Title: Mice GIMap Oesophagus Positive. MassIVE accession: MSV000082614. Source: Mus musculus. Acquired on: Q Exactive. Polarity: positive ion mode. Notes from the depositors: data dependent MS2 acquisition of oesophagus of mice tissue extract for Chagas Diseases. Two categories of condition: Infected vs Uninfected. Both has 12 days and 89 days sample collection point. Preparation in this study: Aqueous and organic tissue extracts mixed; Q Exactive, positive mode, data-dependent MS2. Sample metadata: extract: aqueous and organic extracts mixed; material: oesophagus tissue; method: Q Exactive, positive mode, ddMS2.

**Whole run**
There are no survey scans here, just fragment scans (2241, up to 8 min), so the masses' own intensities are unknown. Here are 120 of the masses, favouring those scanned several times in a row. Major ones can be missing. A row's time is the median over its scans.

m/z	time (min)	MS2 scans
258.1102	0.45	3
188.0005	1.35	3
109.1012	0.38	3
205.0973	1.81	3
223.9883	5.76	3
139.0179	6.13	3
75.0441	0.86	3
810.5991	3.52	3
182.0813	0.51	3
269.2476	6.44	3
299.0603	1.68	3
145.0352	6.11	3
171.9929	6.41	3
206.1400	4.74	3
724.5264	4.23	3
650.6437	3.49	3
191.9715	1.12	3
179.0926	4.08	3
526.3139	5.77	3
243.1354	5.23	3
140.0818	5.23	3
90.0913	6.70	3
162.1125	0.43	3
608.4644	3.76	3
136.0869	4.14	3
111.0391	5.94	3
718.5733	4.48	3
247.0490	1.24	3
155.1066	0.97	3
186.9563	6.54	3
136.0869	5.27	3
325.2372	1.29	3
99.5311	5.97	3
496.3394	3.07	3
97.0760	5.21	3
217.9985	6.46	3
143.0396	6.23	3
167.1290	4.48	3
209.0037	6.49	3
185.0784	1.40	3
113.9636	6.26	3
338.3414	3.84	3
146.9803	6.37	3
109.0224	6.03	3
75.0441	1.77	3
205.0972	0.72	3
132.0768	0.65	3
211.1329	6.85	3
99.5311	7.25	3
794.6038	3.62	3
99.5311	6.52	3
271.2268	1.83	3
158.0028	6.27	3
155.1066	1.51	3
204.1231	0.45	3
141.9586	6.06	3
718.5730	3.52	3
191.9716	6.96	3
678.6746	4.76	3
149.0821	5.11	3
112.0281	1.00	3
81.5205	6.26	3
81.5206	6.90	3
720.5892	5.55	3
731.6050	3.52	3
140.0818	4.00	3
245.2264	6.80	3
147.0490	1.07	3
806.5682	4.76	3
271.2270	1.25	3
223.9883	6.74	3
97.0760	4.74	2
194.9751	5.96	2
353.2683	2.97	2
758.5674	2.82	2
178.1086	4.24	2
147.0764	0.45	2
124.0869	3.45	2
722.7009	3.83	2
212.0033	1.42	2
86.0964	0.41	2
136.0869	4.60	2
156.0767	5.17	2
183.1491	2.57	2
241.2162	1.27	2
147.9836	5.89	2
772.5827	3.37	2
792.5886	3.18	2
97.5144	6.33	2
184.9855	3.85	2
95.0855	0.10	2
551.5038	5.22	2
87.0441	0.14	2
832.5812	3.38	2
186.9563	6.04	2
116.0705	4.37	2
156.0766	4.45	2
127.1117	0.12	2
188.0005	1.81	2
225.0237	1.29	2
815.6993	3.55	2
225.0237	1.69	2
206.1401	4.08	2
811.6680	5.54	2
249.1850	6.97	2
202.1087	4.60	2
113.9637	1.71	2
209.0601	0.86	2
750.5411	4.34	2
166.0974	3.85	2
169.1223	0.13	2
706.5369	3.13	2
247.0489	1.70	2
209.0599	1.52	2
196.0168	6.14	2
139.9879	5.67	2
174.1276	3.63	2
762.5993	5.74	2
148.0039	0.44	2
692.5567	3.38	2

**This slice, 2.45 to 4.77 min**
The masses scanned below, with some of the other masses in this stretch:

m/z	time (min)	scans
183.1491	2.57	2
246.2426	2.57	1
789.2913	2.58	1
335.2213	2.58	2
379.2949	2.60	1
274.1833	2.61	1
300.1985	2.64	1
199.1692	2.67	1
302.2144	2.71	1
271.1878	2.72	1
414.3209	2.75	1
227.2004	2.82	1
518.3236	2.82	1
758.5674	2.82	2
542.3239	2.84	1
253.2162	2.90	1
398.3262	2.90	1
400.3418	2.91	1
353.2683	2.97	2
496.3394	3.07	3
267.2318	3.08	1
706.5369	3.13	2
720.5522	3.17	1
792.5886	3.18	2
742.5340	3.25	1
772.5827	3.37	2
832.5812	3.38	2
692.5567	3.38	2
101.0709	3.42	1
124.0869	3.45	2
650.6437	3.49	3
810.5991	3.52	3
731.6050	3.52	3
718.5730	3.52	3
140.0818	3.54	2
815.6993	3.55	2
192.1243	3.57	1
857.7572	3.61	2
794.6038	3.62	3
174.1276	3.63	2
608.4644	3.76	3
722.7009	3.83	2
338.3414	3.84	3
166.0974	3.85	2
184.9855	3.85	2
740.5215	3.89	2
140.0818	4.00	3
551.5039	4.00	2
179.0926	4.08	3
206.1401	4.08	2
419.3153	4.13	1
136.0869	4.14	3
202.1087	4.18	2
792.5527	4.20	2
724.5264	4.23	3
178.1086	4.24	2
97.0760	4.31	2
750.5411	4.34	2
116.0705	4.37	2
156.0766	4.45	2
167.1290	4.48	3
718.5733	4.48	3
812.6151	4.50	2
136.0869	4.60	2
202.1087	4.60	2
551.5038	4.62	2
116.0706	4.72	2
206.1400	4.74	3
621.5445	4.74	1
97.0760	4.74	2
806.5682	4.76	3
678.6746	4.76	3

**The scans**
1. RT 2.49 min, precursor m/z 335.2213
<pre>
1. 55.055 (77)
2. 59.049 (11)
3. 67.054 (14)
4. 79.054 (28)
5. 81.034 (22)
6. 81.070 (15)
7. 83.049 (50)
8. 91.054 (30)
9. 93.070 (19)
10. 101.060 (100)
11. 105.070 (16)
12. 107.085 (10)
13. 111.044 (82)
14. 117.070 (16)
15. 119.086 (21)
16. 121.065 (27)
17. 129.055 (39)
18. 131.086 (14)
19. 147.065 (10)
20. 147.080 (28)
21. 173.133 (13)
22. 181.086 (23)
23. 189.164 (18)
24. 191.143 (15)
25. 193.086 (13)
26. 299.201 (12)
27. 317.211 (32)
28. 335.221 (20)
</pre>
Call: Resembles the [M+H]+ spectrum of a known compound (CCC=CCC(O)C=CC1C(O)CC2OC(=CCCCC(=O)O)CC21, m/z 351.2166); the precursor differs by -O. 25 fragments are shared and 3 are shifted. That gives C20H30O4 ([M+H]+). Likely change: one oxygen fewer (a deoxy form). The link is tentative.
Annotated peaks: 335.221 precursor; 317.211 C20H29O3+ loss of H2O; 299.201 C20H27O2+ loss of 2 H2O; 181.086 C10H13O3+ loss of C10H18O; 147.080 C10H11O+ loss of C10H20O3; 147.065 C6H11O4+ loss of C14H20; 131.086 C10H11+; 129.055 C6H9O3+; 121.065 C8H9O+; 119.086 C9H11+; 117.070 C9H9+; 111.044 C6H7O2+; 107.085 C8H11+; 105.070 C8H9+; 101.060 C5H9O2+; 93.070 C7H9+; 91.054 C7H7+; 83.049 C5H7O+; 81.070 C6H9+; 79.054 C6H7+; 67.054 C5H7+; 55.055 C4H7+

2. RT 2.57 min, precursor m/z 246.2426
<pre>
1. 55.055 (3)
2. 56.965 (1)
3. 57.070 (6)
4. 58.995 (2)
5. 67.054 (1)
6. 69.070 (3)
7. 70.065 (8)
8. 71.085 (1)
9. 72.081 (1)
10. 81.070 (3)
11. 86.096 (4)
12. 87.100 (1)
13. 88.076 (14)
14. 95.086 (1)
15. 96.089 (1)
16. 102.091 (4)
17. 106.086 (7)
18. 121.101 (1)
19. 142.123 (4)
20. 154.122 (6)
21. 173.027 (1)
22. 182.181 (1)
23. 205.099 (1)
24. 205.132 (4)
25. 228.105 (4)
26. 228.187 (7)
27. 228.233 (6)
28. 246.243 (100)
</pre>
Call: Composition C14H32NO2+; not identified further. (p = 0.98).
Annotated peaks: 246.243 precursor; 228.233 C14H30NO+ loss of H2O; 121.101 C9H13+; 95.086 C7H11+; 81.070 C6H9+; 71.085 C5H11+ loss of C9H21NO2; 69.070 C5H9+; 67.054 C5H7+; 57.070 C4H9+ loss of C10H23NO2; 55.055 C4H7+

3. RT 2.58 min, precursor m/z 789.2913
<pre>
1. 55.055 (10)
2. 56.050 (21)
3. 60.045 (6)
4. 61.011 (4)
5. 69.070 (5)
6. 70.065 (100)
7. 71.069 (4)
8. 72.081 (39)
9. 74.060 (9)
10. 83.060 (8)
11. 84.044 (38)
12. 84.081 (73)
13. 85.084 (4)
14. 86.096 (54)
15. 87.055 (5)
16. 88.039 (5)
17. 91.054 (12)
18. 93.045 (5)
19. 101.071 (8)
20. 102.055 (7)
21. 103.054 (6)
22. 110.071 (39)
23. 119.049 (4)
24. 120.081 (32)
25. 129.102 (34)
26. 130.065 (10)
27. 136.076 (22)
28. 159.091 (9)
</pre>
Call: Low-mass fragments fit 159.091 C10H11N2+, 136.076 C8H10NO+, 130.065 C9H8N+, 129.102 C6H13N2O+, 120.081 C8H10N+, 110.071 C5H8N3+, 103.054 C8H7+, 102.055 C4H8NO2+, 101.071 C4H9N2O+, 91.054 C7H7+, 86.096 C5H12N+, 84.081 C5H10N+, 84.044 C4H6NO+, 83.060 C4H7N2+, 74.060 C3H8NO+, 72.081 C4H10N+, 70.065 C4H8N+, 60.045 C2H6NO+, 56.050 C3H6N+, 55.055 C4H7+. Possible markers: 136.076 (tyrosine immonium), 120.081 (phenylalanine immonium), 110.071 (histidine immonium). No confident formula. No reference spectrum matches.

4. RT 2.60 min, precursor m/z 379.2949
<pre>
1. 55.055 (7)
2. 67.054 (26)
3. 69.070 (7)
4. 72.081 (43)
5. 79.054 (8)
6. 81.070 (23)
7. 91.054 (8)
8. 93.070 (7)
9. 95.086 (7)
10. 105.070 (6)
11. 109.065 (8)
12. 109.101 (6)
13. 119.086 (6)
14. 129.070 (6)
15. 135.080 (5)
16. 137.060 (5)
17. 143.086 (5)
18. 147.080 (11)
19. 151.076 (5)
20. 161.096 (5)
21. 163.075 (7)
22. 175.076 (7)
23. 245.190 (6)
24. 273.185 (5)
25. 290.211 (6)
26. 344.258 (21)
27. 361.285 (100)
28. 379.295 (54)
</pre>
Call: Ion C22H39N2O3+, likely [M+H]+ of C22H38N2O3; structure open. (p = 0.74).
Annotated peaks: 379.295 precursor; 361.285 C22H37N2O2+ loss of H2O; 344.258 C22H34NO2+ loss of H2O + NH3; 290.211 C18H28NO2+ loss of C4H11NO; 245.190 C17H25O+ loss of C5H14N2O2; 175.076 C11H11O2+; 163.075 C10H11O2+; 161.096 C11H13O+; 151.076 C9H11O2+; 147.080 C10H11O+; 143.086 C11H11+; 137.060 C8H9O2+; 135.080 C9H11O+; 129.070 C10H9+; 119.086 C9H11+; 109.101 C8H13+; 109.065 C7H9O+; 105.070 C8H9+; 95.086 C7H11+; 93.070 C7H9+; 91.054 C7H7+; 81.070 C6H9+; 79.054 C6H7+; 72.081 C4H10N+; 69.070 C5H9+; 67.054 C5H7+; 55.055 C4H7+

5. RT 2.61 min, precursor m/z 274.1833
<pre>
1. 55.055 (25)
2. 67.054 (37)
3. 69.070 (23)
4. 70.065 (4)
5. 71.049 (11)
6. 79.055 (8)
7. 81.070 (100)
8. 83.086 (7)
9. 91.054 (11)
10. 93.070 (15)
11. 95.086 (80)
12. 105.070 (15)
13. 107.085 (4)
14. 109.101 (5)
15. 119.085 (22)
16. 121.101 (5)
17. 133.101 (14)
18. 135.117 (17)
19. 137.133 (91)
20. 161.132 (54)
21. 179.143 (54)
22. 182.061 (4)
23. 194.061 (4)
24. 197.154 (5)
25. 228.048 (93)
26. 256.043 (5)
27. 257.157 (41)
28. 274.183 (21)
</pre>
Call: Composition C14H28NO2S+; not identified further. (p = 0.96).
Annotated peaks: 274.183 precursor; 257.157 C14H25O2S+ loss of NH3; 197.154 C12H21O2+ loss of C2H7NS; 179.143 C12H19O+; 161.132 C12H17+; 137.133 C10H17+ loss of C4H11NO2S; 135.117 C10H15+; 133.101 C10H13+; 121.101 C9H13+; 119.085 C9H11+; 109.101 C8H13+ loss of C6H15NO2S; 107.085 C8H11+; 105.070 C8H9+; 95.086 C7H11+ loss of C7H17NO2S; 93.070 C7H9+; 91.054 C7H7+; 83.086 C6H11+ loss of C8H17NO2S; 81.070 C6H9+ loss of C8H19NO2S; 79.055 C6H7+; 71.049 C4H7O+; 70.065 C4H8N+; 69.070 C5H9+; 67.054 C5H7+; 55.055 C4H7+

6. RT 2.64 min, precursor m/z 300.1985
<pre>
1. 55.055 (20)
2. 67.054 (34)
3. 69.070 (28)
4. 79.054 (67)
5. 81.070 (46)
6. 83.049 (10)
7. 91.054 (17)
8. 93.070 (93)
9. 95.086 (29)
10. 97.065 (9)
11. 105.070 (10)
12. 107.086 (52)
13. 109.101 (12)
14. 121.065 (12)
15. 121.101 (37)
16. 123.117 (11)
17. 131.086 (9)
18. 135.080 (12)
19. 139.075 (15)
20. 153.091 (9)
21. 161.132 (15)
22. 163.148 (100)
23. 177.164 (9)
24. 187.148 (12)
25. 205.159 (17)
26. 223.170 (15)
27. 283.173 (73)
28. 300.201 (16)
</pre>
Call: Composition C16H30NO2S+; not identified further. (p = 0.93).
Annotated peaks: 300.201 precursor; 283.173 C16H27O2S+ loss of NH3; 223.170 C14H23O2+ loss of C2H7NS; 205.159 C14H21O+; 187.148 C14H19+; 177.164 C13H21+ loss of C3H9NO2S; 163.148 C12H19+ loss of C4H11NO2S; 161.132 C12H17+; 153.091 C9H13O2+ loss of C7H17NS; 139.075 C8H11O2+ loss of C8H19NS; 135.080 C9H11O+; 131.086 C10H11+; 123.117 C9H15+ loss of C7H15NO2S; 121.101 C9H13+ loss of C7H17NO2S; 121.065 C8H9O+; 109.101 C8H13+ loss of C8H17NO2S; 107.086 C8H11+ loss of C8H19NO2S; 105.070 C8H9+; 97.065 C6H9O+; 95.086 C7H11+; 93.070 C7H9+; 91.054 C7H7+; 83.049 C5H7O+; 81.070 C6H9+; 79.054 C6H7+; 69.070 C5H9+; 67.054 C5H7+; 55.055 C4H7+

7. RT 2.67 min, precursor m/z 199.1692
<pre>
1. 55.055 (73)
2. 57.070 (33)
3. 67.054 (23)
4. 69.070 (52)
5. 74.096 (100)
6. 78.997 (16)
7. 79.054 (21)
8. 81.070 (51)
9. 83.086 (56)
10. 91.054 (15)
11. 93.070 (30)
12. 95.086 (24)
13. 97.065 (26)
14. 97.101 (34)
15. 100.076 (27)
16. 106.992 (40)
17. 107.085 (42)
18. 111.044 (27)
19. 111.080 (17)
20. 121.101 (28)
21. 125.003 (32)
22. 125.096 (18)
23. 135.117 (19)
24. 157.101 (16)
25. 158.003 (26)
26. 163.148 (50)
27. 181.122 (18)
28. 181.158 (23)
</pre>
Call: Composition C12H23O2+; not identified further. (p = 1.00).
Annotated peaks: 181.158 C12H21O+ loss of H2O; 163.148 C12H19+ loss of 2 H2O; 135.117 C10H15+; 125.096 C8H13O+ loss of C4H10O; 121.101 C9H13+; 111.080 C7H11O+ loss of C5H12O; 107.085 C8H11+; 97.101 C7H13+ loss of C5H10O2; 97.065 C6H9O+ loss of C6H14O; 95.086 C7H11+ loss of C5H12O2; 93.070 C7H9+; 91.054 C7H7+; 83.086 C6H11+ loss of C6H12O2; 81.070 C6H9+ loss of C6H14O2; 79.054 C6H7+; 69.070 C5H9+ loss of C7H14O2; 67.054 C5H7+ loss of C7H16O2; 57.070 C4H9+ loss of C8H14O2; 55.055 C4H7+ loss of C8H16O2

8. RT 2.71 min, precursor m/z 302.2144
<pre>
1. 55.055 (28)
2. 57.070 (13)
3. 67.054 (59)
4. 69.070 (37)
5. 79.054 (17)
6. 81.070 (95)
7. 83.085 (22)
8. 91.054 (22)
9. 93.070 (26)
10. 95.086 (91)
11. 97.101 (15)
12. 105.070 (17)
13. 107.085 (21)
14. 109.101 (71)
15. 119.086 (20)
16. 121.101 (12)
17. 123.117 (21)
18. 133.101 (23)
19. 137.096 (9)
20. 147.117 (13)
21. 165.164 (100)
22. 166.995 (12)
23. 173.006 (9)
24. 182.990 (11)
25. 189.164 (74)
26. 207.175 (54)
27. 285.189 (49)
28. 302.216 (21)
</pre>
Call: Ion formula probably C16H32NO2S+. (p = 0.81).
Annotated peaks: 302.216 precursor; 285.189 C16H29O2S+ loss of NH3; 207.175 C14H23O+; 189.164 C14H21+; 165.164 C12H21+ loss of C4H11NO2S; 147.117 C11H15+; 137.096 C9H13O+; 133.101 C10H13+; 123.117 C9H15+ loss of C7H17NO2S; 121.101 C9H13+; 119.086 C9H11+; 109.101 C8H13+ loss of C8H19NO2S; 107.085 C8H11+; 105.070 C8H9+; 97.101 C7H13+; 95.086 C7H11+; 93.070 C7H9+; 91.054 C7H7+; 83.085 C6H11+; 81.070 C6H9+; 79.054 C6H7+; 69.070 C5H9+; 67.054 C5H7+; 57.070 C4H9+; 55.055 C4H7+

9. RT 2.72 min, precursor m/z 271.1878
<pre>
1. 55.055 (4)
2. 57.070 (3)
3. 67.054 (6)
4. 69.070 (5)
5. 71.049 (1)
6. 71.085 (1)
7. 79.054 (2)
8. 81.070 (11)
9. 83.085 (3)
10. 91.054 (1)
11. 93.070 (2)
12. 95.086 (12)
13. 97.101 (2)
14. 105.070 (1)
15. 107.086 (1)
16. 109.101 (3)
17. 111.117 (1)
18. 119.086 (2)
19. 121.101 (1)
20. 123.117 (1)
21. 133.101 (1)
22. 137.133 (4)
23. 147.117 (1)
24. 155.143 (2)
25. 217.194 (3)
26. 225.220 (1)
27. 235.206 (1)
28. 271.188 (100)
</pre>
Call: Ion C13H28NaO4+, likely [M+Na]+ of C13H28O4; structure open. This ion alone may not settle the call. (p = 0.93).
Annotated peaks: 271.188 precursor; 155.143 C10H19O+; 147.117 C11H15+; 137.133 C10H17+; 133.101 C10H13+; 123.117 C9H15+; 121.101 C9H13+; 119.086 C9H11+; 111.117 C8H15+; 109.101 C8H13+; 107.086 C8H11+; 105.070 C8H9+; 97.101 C7H13+; 95.086 C7H11+; 93.070 C7H9+; 91.054 C7H7+; 83.085 C6H11+; 81.070 C6H9+; 79.054 C6H7+; 71.085 C5H11+; 71.049 C4H7O+; 69.070 C5H9+; 67.054 C5H7+; 57.070 C4H9+; 55.055 C4H7+

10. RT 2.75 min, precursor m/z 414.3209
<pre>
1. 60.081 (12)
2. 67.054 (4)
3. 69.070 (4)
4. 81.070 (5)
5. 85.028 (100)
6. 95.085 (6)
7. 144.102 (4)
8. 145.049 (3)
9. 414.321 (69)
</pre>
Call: CAR 16:1;O, C23H43NO5, [M+H]+; acylcarnitine by its class-specific fragments. The places of the oxygens and of any double bond are not determined.
Annotated peaks: 414.321 precursor; 95.085 C7H11+; 85.028 C4H5O2+; 81.070 C6H9+; 60.081 C3H10N+

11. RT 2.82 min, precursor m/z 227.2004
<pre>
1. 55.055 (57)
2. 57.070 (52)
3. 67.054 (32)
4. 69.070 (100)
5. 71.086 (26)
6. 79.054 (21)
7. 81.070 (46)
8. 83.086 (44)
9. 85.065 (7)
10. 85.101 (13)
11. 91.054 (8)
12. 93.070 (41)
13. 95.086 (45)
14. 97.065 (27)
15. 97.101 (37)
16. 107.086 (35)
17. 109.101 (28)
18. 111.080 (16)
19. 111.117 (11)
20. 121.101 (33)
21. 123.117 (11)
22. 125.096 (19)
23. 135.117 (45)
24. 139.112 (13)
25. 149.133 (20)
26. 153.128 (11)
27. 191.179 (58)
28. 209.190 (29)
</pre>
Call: Composition C14H27O2+; not identified further. (p = 1.00).
Annotated peaks: 209.190 C14H25O+ loss of H2O; 191.179 C14H23+ loss of 2 H2O; 153.128 C10H17O+ loss of C4H10O; 149.133 C11H17+; 139.112 C9H15O+ loss of C5H12O; 125.096 C8H13O+ loss of C6H14O; 123.117 C9H15+ loss of C5H12O2; 121.101 C9H13+; 111.117 C8H15+ loss of C6H12O2; 111.080 C7H11O+ loss of C7H16O; 109.101 C8H13+ loss of C6H14O2; 107.086 C8H11+; 97.101 C7H13+ loss of C7H14O2; 97.065 C6H9O+ loss of C8H18O; 95.086 C7H11+ loss of C7H16O2; 93.070 C7H9+; 91.054 C7H7+; 85.101 C6H13+ loss of C8H14O2; 85.065 C5H9O+ loss of C9H18O; 83.086 C6H11+ loss of C8H16O2; 81.070 C6H9+ loss of C8H18O2; 79.054 C6H7+; 71.086 C5H11+ loss of C9H16O2; 69.070 C5H9+ loss of C9H18O2; 67.054 C5H7+ loss of C9H20O2; 57.070 C4H9+ loss of C10H18O2; 55.055 C4H7+ loss of C10H20O2

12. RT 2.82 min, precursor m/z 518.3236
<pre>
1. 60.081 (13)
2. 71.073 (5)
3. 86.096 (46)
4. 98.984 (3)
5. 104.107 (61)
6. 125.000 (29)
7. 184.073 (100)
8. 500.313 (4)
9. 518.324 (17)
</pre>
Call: Composition C24H50NNaO7P+; not identified further. This ion alone may not settle the call. (p = 0.96).
Annotated peaks: 518.324 precursor; 104.107 C5H14NO+; 86.096 C5H12N+; 60.081 C3H10N+

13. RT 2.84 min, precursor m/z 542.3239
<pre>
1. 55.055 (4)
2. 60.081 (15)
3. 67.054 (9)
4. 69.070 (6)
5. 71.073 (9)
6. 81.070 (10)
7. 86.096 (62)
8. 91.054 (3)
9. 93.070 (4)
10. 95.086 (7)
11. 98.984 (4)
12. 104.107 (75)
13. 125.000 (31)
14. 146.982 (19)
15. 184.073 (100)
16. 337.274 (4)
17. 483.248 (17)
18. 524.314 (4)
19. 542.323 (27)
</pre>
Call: Composition C26H50NNaO7P+; not identified further. This ion alone may not settle the call. (p = 0.97).
Annotated peaks: 542.323 precursor; 483.248 C23H41NaO7P+ loss of C3H9N; 337.274 C21H37O3+; 146.982 C2H5NaO4P+; 104.107 C5H14NO+; 95.086 C7H11+; 86.096 C5H12N+; 81.070 C6H9+; 69.070 C5H9+; 67.054 C5H7+; 60.081 C3H10N+; 55.055 C4H7+

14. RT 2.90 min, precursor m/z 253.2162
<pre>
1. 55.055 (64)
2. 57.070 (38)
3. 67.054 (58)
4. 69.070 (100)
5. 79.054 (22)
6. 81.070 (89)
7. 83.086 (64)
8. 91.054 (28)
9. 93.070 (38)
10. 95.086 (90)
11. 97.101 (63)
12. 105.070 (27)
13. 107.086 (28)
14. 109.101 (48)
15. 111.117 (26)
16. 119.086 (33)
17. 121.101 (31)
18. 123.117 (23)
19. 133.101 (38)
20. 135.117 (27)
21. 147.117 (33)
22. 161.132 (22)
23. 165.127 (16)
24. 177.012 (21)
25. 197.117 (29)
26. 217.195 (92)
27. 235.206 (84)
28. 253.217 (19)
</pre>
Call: Composition C16H29O2+; not identified further. (p = 1.00).
Annotated peaks: 253.217 precursor; 235.206 C16H27O+ loss of H2O; 217.195 C16H25+ loss of 2 H2O; 165.127 C11H17O+ loss of C5H12O; 135.117 C10H15+ loss of C6H14O2; 133.101 C10H13+; 123.117 C9H15+ loss of C7H14O2; 121.101 C9H13+ loss of C7H16O2; 119.086 C9H11+; 111.117 C8H15+ loss of C8H14O2; 109.101 C8H13+ loss of C8H16O2; 107.086 C8H11+ loss of C8H18O2; 105.070 C8H9+; 97.101 C7H13+ loss of C9H16O2; 95.086 C7H11+ loss of C9H18O2; 93.070 C7H9+ loss of C9H20O2; 91.054 C7H7+; 83.086 C6H11+ loss of C10H18O2; 81.070 C6H9+ loss of C10H20O2; 79.054 C6H7+ loss of C10H22O2; 69.070 C5H9+ loss of C11H20O2; 67.054 C5H7+ loss of C11H22O2; 57.070 C4H9+ loss of C12H20O2; 55.055 C4H7+ loss of C12H22O2

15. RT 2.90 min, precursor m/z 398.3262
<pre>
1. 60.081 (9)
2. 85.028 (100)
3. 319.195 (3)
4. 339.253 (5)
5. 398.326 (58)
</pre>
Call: CAR 16:1, C23H43NO4, [M+H]+; acylcarnitine by its class-specific fragments.
Annotated peaks: 398.326 precursor; 339.253 C20H35O4+ loss of C3H9N; 85.028 C4H5O2+; 60.081 C3H10N+

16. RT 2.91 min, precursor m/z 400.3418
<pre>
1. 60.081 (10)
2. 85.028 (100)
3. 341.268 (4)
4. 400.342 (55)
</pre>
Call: Composition C23H46NO4+; not identified further. (p = 1.00).
Annotated peaks: 400.342 precursor; 341.268 C20H37O4+ loss of C3H9N; 85.028 C4H5O2+; 60.081 C3H10N+

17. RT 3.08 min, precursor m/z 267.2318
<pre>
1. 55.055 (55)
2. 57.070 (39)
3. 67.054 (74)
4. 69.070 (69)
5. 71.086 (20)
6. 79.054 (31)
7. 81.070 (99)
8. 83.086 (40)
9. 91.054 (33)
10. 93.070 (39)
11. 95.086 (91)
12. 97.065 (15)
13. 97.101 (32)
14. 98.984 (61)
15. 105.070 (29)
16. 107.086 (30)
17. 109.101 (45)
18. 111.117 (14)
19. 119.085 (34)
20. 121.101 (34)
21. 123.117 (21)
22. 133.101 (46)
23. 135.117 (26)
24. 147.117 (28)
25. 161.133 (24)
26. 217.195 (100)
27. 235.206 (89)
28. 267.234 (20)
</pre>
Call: Composition C17H31O2+; not identified further. (p = 1.00).
Annotated peaks: 267.234 precursor; 235.206 C16H27O+ loss of CH4O; 217.195 C16H25+; 135.117 C10H15+ loss of C7H16O2; 133.101 C10H13+; 123.117 C9H15+ loss of C8H16O2; 121.101 C9H13+ loss of C8H18O2; 119.085 C9H11+; 111.117 C8H15+ loss of C9H16O2; 109.101 C8H13+ loss of C9H18O2; 107.086 C8H11+ loss of C9H20O2; 105.070 C8H9+; 97.101 C7H13+ loss of C10H18O2; 97.065 C6H9O+ loss of C11H22O; 95.086 C7H11+ loss of C10H20O2; 93.070 C7H9+ loss of C10H22O2; 91.054 C7H7+; 83.086 C6H11+ loss of C11H20O2; 81.070 C6H9+ loss of C11H22O2; 79.054 C6H7+ loss of C11H24O2; 71.086 C5H11+ loss of C12H20O2; 69.070 C5H9+ loss of C12H22O2; 67.054 C5H7+; 57.070 C4H9+; 55.055 C4H7+

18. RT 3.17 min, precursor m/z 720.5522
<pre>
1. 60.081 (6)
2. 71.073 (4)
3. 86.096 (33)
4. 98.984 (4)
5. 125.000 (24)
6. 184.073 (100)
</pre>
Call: Lipid: PC 31:0 (C39H78NO8P, [M+H]+).
Annotated peaks: 184.073 C5H15NO4P+; 125.000 C2H6O4P+; 86.096 C5H12N+; 60.081 C3H10N+

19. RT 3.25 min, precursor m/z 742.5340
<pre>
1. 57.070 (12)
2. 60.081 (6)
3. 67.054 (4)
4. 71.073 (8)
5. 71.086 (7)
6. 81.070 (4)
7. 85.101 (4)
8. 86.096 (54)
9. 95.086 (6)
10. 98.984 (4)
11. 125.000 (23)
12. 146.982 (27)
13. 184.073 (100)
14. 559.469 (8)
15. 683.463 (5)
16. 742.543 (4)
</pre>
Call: Elutes with scan 18, and the two masses fit one molecule, C39H78NO8P, as [M+H]+ there and [M+Na]+ here. The ion is then C39H78NNaO8P+.
Annotated peaks: 742.543 precursor; 683.463 C36H69NaO8P+ loss of C3H9N; 559.469 C34H64NaO4+ loss of C5H14NO4P; 146.982 C2H5NaO4P+; 95.086 C7H11+; 86.096 C5H12N+; 85.101 C6H13+; 81.070 C6H9+; 71.086 C5H11+; 60.081 C3H10N+; 57.070 C4H9+

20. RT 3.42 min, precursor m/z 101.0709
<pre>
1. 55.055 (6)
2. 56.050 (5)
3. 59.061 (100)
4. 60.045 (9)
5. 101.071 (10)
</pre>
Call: Ion C4H9N2O+, likely [M+H]+ of C4H8N2O; structure open. (p = 0.81).
Possible structures for C4H8N2O [M+H]+ (probability): N-(1-aminoethylidene)acetamide, CC(=O)N=C(C)N (0.10); N-(methyliminomethyl)acetamide, CN=CNC(C)=O (0.05); not listed (0.85)
Annotated peaks: 101.071 precursor; 60.045 C2H6NO+ loss of C2H3N; 59.061 C2H7N2+ loss of C2H2O; 56.050 C3H6N+ loss of CH3NO

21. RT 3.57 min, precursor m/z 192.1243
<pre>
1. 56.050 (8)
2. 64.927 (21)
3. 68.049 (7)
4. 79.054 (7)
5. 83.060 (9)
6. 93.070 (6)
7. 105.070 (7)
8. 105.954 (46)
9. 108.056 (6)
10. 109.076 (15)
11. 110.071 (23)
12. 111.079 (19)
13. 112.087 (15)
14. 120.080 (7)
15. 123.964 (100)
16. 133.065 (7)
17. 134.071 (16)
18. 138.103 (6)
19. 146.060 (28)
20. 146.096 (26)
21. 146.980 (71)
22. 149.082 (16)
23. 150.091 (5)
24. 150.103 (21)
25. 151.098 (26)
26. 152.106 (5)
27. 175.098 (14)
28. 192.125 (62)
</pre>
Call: Ion formula probably C9H14N5+.

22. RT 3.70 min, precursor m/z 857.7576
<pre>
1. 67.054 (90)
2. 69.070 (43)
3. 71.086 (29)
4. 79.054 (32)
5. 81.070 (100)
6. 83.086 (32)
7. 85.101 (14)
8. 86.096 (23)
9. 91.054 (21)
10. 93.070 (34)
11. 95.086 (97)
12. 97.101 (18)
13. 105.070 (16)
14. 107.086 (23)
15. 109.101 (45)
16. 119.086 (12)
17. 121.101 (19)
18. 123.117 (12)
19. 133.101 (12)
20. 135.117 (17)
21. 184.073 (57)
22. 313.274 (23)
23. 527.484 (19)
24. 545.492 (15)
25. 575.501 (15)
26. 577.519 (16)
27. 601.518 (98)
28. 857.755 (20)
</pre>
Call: Low-mass fragments fit 135.117 C10H15+, 133.101 C10H13+, 123.117 C9H15+, 121.101 C9H13+, 119.086 C9H11+, 109.101 C8H13+, 107.086 C8H11+, 105.070 C8H9+, 97.101 C7H13+, 95.086 C7H11+, 93.070 C7H9+, 91.054 C7H7+, 86.096 C5H12N+, 85.101 C6H13+, 83.086 C6H11+, 81.070 C6H9+, 79.054 C6H7+, 71.086 C5H11+, 69.070 C5H9+, 67.054 C5H7+. Possible markers: 91.054 (benzyl or tropylium). No confident formula. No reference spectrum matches.

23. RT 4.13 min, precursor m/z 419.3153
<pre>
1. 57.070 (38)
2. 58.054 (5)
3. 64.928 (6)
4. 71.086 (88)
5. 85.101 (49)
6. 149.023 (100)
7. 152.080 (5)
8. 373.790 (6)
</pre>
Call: Candidate ion formulas, none certain: C26H43O4+, score 0.89. Top candidate: [M+H]+ of C26H42O4. Assuming C26H43O4+: peaks explained: 149.023 C8H5O3+, 85.101 C6H13+, 71.086 C5H11+, 57.070 C4H9+. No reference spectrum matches.

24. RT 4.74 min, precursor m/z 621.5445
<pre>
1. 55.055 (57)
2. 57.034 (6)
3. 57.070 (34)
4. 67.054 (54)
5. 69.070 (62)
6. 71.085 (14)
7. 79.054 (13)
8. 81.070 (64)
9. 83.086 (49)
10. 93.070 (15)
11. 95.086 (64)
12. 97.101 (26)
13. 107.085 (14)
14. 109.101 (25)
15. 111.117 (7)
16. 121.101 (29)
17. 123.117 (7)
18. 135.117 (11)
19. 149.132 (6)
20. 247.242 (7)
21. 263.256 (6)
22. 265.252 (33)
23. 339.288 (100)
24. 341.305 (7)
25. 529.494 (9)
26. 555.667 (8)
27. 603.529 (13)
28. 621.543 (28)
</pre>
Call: Composition C39H73O5+; not identified further. (p = 1.00).
Annotated peaks: 621.543 precursor; 341.305 C21H41O3+; 265.252 C18H33O+; 247.242 C18H31+; 149.132 C11H17+; 135.117 C10H15+; 123.117 C9H15+; 121.101 C9H13+; 111.117 C8H15+; 109.101 C8H13+; 107.085 C8H11+; 97.101 C7H13+; 95.086 C7H11+; 93.070 C7H9+; 83.086 C6H11+; 81.070 C6H9+; 79.054 C6H7+; 71.085 C5H11+; 69.070 C5H9+; 67.054 C5H7+; 57.070 C4H9+; 57.034 C3H5O+; 55.055 C4H7+

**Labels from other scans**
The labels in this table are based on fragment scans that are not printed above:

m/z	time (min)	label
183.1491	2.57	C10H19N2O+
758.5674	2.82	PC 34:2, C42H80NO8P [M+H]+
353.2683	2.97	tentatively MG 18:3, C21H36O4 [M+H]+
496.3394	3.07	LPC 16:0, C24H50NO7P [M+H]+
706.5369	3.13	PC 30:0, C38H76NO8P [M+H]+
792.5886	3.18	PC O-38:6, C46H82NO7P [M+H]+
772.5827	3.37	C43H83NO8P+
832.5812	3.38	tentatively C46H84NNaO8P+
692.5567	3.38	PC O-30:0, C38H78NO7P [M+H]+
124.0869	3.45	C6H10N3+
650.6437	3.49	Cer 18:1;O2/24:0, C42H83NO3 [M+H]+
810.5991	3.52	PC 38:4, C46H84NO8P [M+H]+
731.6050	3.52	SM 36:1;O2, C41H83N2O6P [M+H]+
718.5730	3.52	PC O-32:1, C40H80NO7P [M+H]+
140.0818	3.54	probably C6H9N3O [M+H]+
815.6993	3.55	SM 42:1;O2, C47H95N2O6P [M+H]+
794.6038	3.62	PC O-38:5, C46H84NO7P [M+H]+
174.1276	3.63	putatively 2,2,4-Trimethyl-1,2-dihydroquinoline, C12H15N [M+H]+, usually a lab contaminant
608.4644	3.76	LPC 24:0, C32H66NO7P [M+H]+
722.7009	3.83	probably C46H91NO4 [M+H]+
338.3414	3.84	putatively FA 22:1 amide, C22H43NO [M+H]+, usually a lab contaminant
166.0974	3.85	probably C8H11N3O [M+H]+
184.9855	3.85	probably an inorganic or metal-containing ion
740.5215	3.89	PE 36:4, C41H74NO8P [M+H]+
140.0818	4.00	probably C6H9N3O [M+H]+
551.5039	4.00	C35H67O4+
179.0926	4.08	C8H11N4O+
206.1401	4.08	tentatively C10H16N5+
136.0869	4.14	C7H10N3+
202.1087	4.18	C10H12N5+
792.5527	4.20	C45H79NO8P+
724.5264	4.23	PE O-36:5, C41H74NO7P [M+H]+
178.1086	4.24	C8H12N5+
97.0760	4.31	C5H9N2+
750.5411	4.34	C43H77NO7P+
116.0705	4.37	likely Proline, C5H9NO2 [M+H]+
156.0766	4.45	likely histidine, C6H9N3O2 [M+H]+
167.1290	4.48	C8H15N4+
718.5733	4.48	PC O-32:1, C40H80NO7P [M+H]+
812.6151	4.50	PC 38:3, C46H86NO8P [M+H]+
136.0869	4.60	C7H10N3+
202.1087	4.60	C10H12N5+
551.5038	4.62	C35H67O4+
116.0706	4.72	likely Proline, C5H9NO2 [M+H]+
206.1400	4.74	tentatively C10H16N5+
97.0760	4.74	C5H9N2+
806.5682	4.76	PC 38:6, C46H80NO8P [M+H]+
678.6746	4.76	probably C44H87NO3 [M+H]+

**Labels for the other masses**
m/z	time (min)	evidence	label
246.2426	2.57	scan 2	C14H32NO2+
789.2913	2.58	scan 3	unlabelled
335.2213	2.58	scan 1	probably C20H30O4 [M+H]+
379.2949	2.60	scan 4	probably C22H38N2O3 [M+H]+
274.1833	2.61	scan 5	C14H28NO2S+
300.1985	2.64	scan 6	C16H30NO2S+
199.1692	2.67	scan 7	C12H23O2+
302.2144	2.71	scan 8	tentatively C16H32NO2S+
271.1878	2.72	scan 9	probably C13H28O4 [M+Na]+
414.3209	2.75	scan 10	CAR 16:1;O, C23H43NO5 [M+H]+
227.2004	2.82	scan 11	C14H27O2+
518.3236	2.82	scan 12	probably C24H50NNaO7P+
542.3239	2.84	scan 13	probably C26H50NNaO7P+
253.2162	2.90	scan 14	C16H29O2+
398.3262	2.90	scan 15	CAR 16:1, C23H43NO4 [M+H]+
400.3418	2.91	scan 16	C23H46NO4+
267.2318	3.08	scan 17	C17H31O2+
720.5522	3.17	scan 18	PC 31:0, C39H78NO8P [M+H]+
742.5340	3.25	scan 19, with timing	probably [M+Na]+ of the molecule that gives 720.5522 (PC 31:0)
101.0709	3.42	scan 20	probably C4H8N2O [M+H]+
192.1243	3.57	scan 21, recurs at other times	tentatively C9H14N5+ (perhaps background, or a peak's tail)
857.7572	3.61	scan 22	unlabelled
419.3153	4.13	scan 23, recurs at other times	unlabelled (perhaps background, or a peak's tail)
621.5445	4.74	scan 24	C39H73O5+

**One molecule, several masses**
- At 3.17 min, 2 masses probably come from one molecule, PC 31:0 (C39H78NO8P): 720.5522 [M+H]+ and 742.5340 [M+Na]+.